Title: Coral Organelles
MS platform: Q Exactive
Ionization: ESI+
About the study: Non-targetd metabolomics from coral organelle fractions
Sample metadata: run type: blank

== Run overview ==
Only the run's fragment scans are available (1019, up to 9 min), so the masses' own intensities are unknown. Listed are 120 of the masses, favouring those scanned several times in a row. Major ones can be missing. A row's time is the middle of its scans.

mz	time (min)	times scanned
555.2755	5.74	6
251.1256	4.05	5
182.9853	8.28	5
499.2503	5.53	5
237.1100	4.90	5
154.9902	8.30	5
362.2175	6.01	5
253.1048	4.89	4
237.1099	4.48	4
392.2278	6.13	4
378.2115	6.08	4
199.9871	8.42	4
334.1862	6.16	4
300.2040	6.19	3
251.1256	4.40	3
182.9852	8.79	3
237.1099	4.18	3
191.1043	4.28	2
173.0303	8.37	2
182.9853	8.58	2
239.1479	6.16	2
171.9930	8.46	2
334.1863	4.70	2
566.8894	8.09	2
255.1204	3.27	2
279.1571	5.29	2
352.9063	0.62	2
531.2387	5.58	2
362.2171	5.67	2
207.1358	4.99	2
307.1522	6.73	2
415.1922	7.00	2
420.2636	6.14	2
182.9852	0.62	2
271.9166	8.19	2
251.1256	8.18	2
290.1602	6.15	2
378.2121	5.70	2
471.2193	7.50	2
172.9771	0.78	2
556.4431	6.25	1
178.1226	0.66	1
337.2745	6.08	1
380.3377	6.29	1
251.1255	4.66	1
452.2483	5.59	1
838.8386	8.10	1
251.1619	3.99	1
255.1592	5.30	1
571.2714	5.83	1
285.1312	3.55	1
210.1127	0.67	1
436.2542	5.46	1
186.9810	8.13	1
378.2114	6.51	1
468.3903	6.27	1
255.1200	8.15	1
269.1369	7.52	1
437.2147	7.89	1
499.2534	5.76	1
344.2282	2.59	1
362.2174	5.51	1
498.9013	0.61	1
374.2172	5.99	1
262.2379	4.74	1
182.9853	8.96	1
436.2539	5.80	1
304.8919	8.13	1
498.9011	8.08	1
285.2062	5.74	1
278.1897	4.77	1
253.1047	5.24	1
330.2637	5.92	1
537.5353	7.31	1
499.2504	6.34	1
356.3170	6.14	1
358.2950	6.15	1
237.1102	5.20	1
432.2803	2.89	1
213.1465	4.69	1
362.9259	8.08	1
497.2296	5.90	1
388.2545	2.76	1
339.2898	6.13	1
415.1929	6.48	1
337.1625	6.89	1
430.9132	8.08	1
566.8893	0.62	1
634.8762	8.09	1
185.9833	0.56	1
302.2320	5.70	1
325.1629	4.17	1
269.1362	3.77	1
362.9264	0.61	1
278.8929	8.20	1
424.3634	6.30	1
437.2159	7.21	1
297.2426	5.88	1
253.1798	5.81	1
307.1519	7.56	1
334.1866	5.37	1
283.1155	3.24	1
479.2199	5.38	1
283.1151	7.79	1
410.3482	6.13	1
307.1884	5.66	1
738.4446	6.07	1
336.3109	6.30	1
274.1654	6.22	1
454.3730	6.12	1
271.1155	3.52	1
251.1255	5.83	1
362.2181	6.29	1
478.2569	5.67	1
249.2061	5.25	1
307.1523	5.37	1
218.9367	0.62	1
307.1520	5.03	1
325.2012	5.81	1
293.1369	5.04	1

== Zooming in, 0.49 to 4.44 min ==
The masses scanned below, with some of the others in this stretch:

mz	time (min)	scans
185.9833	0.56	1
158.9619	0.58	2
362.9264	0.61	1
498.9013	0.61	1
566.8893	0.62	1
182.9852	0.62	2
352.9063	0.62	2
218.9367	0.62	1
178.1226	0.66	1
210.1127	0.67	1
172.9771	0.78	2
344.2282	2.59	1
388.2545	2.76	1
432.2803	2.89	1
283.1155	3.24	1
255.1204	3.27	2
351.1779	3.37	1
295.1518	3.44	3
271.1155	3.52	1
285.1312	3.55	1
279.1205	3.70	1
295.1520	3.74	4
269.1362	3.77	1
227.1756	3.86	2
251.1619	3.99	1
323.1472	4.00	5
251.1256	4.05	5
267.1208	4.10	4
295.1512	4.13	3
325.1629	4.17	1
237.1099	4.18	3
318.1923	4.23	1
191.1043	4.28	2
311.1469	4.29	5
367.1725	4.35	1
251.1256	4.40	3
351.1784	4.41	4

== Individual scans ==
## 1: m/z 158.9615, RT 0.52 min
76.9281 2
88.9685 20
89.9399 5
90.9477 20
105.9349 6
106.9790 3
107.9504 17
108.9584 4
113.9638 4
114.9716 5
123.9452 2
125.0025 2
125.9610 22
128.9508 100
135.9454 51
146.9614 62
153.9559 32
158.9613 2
Likely salt cluster ion.

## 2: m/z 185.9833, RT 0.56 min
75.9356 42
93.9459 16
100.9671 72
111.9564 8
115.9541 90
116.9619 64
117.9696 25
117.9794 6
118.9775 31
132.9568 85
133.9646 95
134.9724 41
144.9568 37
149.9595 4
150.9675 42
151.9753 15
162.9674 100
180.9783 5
Likely inorganic or metal-containing ion.

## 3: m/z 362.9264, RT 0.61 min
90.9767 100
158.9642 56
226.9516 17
Likely salt cluster ion.

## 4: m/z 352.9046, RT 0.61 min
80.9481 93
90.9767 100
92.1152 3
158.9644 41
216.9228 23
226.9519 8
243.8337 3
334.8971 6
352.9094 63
Likely inorganic or metal-containing ion.

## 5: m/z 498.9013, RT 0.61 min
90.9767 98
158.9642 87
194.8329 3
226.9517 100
Likely salt cluster ion.

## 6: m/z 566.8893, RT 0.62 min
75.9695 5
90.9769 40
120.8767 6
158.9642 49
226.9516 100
Likely salt cluster ion.

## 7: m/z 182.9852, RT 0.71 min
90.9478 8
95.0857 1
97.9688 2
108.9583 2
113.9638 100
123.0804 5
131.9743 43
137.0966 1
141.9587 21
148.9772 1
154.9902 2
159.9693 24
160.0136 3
Likely inorganic or metal-containing ion.

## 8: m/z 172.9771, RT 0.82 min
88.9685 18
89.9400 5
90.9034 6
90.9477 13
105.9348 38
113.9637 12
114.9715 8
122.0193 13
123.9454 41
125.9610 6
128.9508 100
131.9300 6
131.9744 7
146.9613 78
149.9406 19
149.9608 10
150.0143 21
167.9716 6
Likely inorganic or metal-containing ion.

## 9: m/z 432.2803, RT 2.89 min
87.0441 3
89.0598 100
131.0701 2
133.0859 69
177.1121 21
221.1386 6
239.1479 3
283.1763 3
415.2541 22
Likely Nonaethylene glycol, OCCOCCOCCOCCOCCOCCOCCOCCOCCO (C18H38O10, [M+NH4]+). Class: Organooxygen compounds.
Chance of each structure for C18H38O10 [M+NH4]+: Nonaethylene glycol, OCCOCCOCCOCCOCCOCCOCCOCCOCCO 0.88; none of these 0.12
Fragment ions: 89.0598 C4H9O2+ from *CCOCCO; 133.0859 C6H13O3+ from *CCOCCOCCO; 177.1121 C8H17O4+ from *CCOCCOCCOCCO; 221.1386 C10H21O5+ from *CCOCCOCCOCCOCCO; 415.2541 C18H39O10+ (NH3 lost)

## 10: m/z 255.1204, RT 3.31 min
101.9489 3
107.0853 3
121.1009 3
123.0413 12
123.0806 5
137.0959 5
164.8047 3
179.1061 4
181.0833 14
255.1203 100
Ion formula probably C11H20NaO5+. This scan alone may not settle the call.
Fragment ions: 107.0853 C8H11+; 121.1009 C9H13+; 137.0959 C9H13O+; 179.1061 C11H15O2+; 255.1203 C11H20NaO5+ (precursor)

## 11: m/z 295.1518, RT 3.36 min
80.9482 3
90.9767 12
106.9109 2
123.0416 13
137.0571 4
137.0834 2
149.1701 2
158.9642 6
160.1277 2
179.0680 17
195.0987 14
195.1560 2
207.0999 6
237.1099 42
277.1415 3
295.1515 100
Ion formula probably C14H24NaO5+.
Fragment ions: 207.0999 C10H16NaO3+ (C4H8O2 lost); 277.1415 C14H22NaO4+ (H2O lost); 295.1515 C14H24NaO5+ (precursor)

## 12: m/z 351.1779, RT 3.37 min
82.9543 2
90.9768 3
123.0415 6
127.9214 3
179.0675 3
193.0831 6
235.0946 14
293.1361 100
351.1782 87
C17H28NaO6+; most likely C17H28O6 as [M+Na]+. No structure assigned.
Fragment ions: 235.0946 C11H16NaO4+; 293.1361 C14H22NaO5+ (C3H6O lost); 351.1782 C17H28NaO6+ (precursor)

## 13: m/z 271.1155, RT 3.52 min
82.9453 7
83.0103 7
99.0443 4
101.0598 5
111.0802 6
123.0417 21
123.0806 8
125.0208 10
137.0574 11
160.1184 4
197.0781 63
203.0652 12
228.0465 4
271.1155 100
Ion formula probably C11H20NaO6+.
Fragment ions: 83.0103 C2H4NaO2+; 99.0443 C5H7O2+; 101.0598 C5H9O2+; 111.0802 C7H11O+; 125.0208 C4H6NaO3+; 197.0781 C8H14NaO4+ (C3H6O2 lost); 271.1155 C11H20NaO6+ (precursor)

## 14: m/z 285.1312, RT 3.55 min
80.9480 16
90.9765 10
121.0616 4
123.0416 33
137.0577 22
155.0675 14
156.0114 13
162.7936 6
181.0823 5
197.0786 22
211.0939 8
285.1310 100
Ion formula probably C12H22NaO6+.
Fragment ions: 155.0675 C6H12NaO3+; 197.0786 C8H14NaO4+ (C4H8O2 lost); 211.0939 C9H16NaO4+ (C3H6O2 lost); 285.1310 C12H22NaO6+ (precursor)

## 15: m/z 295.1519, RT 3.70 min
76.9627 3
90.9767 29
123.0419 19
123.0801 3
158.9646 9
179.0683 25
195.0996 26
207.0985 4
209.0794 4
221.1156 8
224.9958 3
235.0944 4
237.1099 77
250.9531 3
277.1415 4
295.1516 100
Ion formula probably C14H24NaO5+.
Fragment ions: 207.0985 C10H16NaO3+ (C4H8O2 lost); 209.0794 C9H14NaO4+ (C5H10O lost); 221.1156 C11H18NaO3+ (C3H6O2 lost); 235.0944 C11H16NaO4+ (C3H8O lost); 277.1415 C14H22NaO4+ (H2O lost); 295.1516 C14H24NaO5+ (precursor)

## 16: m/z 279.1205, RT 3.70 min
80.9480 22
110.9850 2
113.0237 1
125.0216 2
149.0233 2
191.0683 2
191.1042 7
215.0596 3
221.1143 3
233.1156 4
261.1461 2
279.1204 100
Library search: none. Formula: undetermined. Mass differences fit CH2O2 to 233.1156. Small ions: 113.0237 C5H5O3+.

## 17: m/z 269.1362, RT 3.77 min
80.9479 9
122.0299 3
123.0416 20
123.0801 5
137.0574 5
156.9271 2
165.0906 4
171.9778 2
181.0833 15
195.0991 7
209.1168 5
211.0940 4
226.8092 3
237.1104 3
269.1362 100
C12H22NaO5+; most likely C12H22O5 as [M+Na]+. No structure assigned.
Fragment ions: 165.0906 C10H13O2+; 209.1168 C12H17O3+; 211.0940 C9H16NaO4+ (C3H6O lost); 269.1362 C12H22NaO5+ (precursor)

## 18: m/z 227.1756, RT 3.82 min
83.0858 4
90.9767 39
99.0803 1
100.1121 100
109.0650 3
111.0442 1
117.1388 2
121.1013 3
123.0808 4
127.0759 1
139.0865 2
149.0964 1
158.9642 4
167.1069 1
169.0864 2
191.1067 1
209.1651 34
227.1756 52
C12H23N2O2+; most likely C12H22N2O2 as [M+H]+. No structure assigned.
Chance of each structure for C12H22N2O2 [M+H]+: 1,8-diazacyclotetradecane-2,7-dione, O=C1CCCCC(=O)NCCCCCCN1 0.62; none of these 0.38
Fragment ions: 83.0858 C6H11+; 100.1121 C6H14N+; 209.1651 C12H21N2O+ (H2O lost); 227.1756 C12H23N2O2+ (precursor)

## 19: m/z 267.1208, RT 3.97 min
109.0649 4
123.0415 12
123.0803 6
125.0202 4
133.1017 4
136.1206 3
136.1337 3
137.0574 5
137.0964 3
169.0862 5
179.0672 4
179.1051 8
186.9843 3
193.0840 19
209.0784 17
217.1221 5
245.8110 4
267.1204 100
C12H20NaO5+; most likely C12H20O5 as [M+Na]+. No structure assigned.
Fragment ions: 109.0649 C7H9O+; 125.0202 C4H6NaO3+; 133.1017 C10H13+; 137.0964 C9H13O+; 169.0862 C9H13O3+ (C3H7NaO2 lost); 179.1051 C9H16NaO2+ (C3H4O3 lost); 209.0784 C9H14NaO4+ (C3H6O lost); 267.1204 C12H20NaO5+ (precursor)

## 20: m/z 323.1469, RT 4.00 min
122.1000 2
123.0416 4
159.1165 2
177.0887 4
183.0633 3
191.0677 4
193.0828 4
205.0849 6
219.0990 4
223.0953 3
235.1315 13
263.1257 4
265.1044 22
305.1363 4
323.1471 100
C15H24NaO6+; most likely C15H24O6 as [M+Na]+. No structure assigned.
Fragment ions: 159.1165 C12H15+; 177.0887 C9H14NaO2+; 183.0633 C7H12NaO4+; 191.0677 C9H12NaO3+; 219.0990 C11H16NaO3+; 235.1315 C12H20NaO3+ (C3H4O3 lost); 263.1257 C13H20NaO4+ (C2H4O2 lost); 265.1044 C12H18NaO5+ (C3H6O lost); 305.1363 C15H22NaO5+ (H2O lost); 323.1471 C15H24NaO6+ (precursor)

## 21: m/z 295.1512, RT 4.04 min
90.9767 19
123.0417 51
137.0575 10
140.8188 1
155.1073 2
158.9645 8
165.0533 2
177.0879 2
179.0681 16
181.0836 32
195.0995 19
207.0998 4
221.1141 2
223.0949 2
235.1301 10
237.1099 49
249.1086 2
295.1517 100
C14H24NaO5+; most likely C14H24O5 as [M+Na]+. No structure assigned.
Fragment ions: 165.0533 C7H10NaO3+; 207.0998 C10H16NaO3+ (C4H8O2 lost); 221.1141 C11H18NaO3+ (C3H6O2 lost); 223.0949 C10H16NaO4+ (C4H8O lost); 235.1301 C12H20NaO3+ (C2H4O2 lost); 295.1517 C14H24NaO5+ (precursor)

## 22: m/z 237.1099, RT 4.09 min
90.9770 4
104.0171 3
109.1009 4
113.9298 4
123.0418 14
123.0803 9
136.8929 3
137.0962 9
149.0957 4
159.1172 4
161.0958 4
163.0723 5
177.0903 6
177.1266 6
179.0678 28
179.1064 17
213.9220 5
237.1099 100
C11H18NaO4+; most likely C11H18O4 as [M+Na]+. No structure assigned.
Fragment ions: 109.1009 C8H13+; 137.0962 C9H13O+; 149.0957 C10H13O+; 161.0958 C11H13O+; 163.0723 C8H12NaO2+ (C3H6O2 lost); 177.0903 C11H13O2+; 179.1064 C11H15O2+

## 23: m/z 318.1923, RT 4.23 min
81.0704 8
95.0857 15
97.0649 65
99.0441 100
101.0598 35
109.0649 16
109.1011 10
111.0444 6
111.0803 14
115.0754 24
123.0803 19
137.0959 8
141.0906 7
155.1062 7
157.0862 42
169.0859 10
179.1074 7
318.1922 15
C15H28NO6+; most likely C15H24O6 as [M+NH4]+. No structure assigned.
Chance of each structure for C15H24O6 [M+NH4]+: CC=COC1C(C2COC(C)(C)O2)OC2OC(C)(C)OC21 0.11; none of these 0.89
Fragment ions: 81.0704 C6H9+; 95.0857 C7H11+; 97.0649 C6H9O+; 99.0441 C5H7O2+; 101.0598 C5H9O2+; 109.0649 C7H9O+; 109.1011 C8H13+; 111.0444 C6H7O2+; 111.0803 C7H11O+; 115.0754 C6H11O2+; 137.0959 C9H13O+; 141.0906 C8H13O2+; 155.1062 C9H15O2+; 157.0862 C8H13O3+; 169.0859 C9H13O3+; 318.1922 C15H28NO6+ (precursor)

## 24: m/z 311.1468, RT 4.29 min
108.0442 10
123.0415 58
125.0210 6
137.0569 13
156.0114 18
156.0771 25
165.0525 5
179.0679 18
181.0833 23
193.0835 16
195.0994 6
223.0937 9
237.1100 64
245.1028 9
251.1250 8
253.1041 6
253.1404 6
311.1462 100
C14H24NaO6+; most likely C14H24O6 as [M+Na]+. No structure assigned.
Fragment ions: 125.0210 C4H6NaO3+; 165.0525 C7H10NaO3+; 223.0937 C10H16NaO4+ (C4H8O2 lost); 245.1028 C11H17O6+ (C3H7Na lost); 251.1250 C12H20NaO4+ (C2H4O2 lost); 253.1041 C11H18NaO5+ (C3H6O lost); 253.1404 C12H22NaO4+ (C2H2O2 lost); 311.1462 C14H24NaO6+ (precursor)

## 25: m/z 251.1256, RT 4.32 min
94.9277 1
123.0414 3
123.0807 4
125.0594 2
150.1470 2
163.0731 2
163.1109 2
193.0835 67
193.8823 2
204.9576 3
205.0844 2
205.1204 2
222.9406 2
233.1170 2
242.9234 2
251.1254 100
C12H20NaO4+; most likely C12H20O4 as [M+Na]+. No structure assigned.

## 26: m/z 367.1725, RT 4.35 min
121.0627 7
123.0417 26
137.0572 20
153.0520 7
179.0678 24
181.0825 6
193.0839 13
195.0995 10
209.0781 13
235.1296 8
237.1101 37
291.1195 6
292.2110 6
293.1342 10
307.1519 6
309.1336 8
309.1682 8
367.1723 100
C17H28NaO7+; most likely C17H28O7 as [M+Na]+. No structure assigned.
Fragment ions: 153.0520 C6H10NaO3+; 209.0781 C9H14NaO4+; 291.1195 C14H20NaO5+ (C3H8O2 lost); 307.1519 C15H24NaO5+ (C2H4O2 lost); 309.1682 C15H26NaO5+ (C2H2O2 lost); 367.1723 C17H28NaO7+ (precursor)

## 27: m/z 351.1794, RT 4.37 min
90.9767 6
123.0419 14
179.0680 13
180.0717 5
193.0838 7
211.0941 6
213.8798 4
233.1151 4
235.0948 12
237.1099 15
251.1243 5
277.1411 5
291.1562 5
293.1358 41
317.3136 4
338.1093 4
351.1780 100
C17H28NaO6+; most likely C17H28O6 as [M+Na]+. No structure assigned.
Fragment ions: 211.0941 C9H16NaO4+; 233.1151 C12H18NaO3+; 235.0948 C11H16NaO4+; 277.1411 C14H22NaO4+ (C3H6O2 lost); 291.1562 C15H24NaO4+ (C2H4O2 lost); 293.1358 C14H22NaO5+ (C3H6O lost); 351.1780 C17H28NaO6+ (precursor)

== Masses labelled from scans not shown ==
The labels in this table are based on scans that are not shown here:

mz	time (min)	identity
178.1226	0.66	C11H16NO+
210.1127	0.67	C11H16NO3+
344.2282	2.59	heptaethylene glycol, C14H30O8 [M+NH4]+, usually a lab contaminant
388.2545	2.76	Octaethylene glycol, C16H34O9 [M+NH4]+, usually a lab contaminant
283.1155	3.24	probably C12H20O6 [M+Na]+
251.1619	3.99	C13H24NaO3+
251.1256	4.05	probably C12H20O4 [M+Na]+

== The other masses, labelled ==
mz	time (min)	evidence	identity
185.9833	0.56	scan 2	probably an inorganic or metal-containing ion
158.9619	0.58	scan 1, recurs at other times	probably a salt cluster ion (perhaps background, or a peak's tail)
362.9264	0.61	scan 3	probably a salt cluster ion
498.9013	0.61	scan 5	probably a salt cluster ion
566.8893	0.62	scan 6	probably a salt cluster ion
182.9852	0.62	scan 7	probably an inorganic or metal-containing ion
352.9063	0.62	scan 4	probably an inorganic or metal-containing ion
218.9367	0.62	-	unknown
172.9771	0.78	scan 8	probably an inorganic or metal-containing ion
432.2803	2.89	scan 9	likely Nonaethylene glycol, C18H38O10 [M+NH4]+, usually a lab contaminant
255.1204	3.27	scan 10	tentatively C11H20NaO5+
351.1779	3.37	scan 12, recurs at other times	probably C17H28O6 [M+Na]+ (perhaps background, or a peak's tail)
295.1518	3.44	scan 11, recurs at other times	tentatively C14H24NaO5+ (perhaps background, or a peak's tail)
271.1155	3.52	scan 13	tentatively C11H20NaO6+
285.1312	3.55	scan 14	tentatively C12H22NaO6+
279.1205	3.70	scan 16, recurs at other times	unknown (perhaps background, or a peak's tail)
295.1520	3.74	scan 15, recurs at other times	tentatively C14H24NaO5+ (perhaps background, or a peak's tail)
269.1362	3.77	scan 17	probably C12H22O5 [M+Na]+
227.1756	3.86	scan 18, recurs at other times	probably C12H22N2O2 [M+H]+ (perhaps background, or a peak's tail)
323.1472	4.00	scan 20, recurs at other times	probably C15H24O6 [M+Na]+ (perhaps background, or a peak's tail)
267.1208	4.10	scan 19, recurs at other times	probably C12H20O5 [M+Na]+ (perhaps background, or a peak's tail)
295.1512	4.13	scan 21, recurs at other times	probably C14H24O5 [M+Na]+ (perhaps background, or a peak's tail)
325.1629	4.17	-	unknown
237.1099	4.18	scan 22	probably C11H18O4 [M+Na]+
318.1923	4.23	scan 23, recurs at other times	probably C15H24O6 [M+NH4]+ (perhaps background, or a peak's tail)
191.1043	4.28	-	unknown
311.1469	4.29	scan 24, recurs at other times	probably C14H24O6 [M+Na]+ (perhaps background, or a peak's tail)
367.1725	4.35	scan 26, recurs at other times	probably C17H28O7 [M+Na]+ (perhaps background, or a peak's tail)
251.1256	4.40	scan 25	probably C12H20O4 [M+Na]+
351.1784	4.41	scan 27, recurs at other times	probably C17H28O6 [M+Na]+ (perhaps background, or a peak's tail)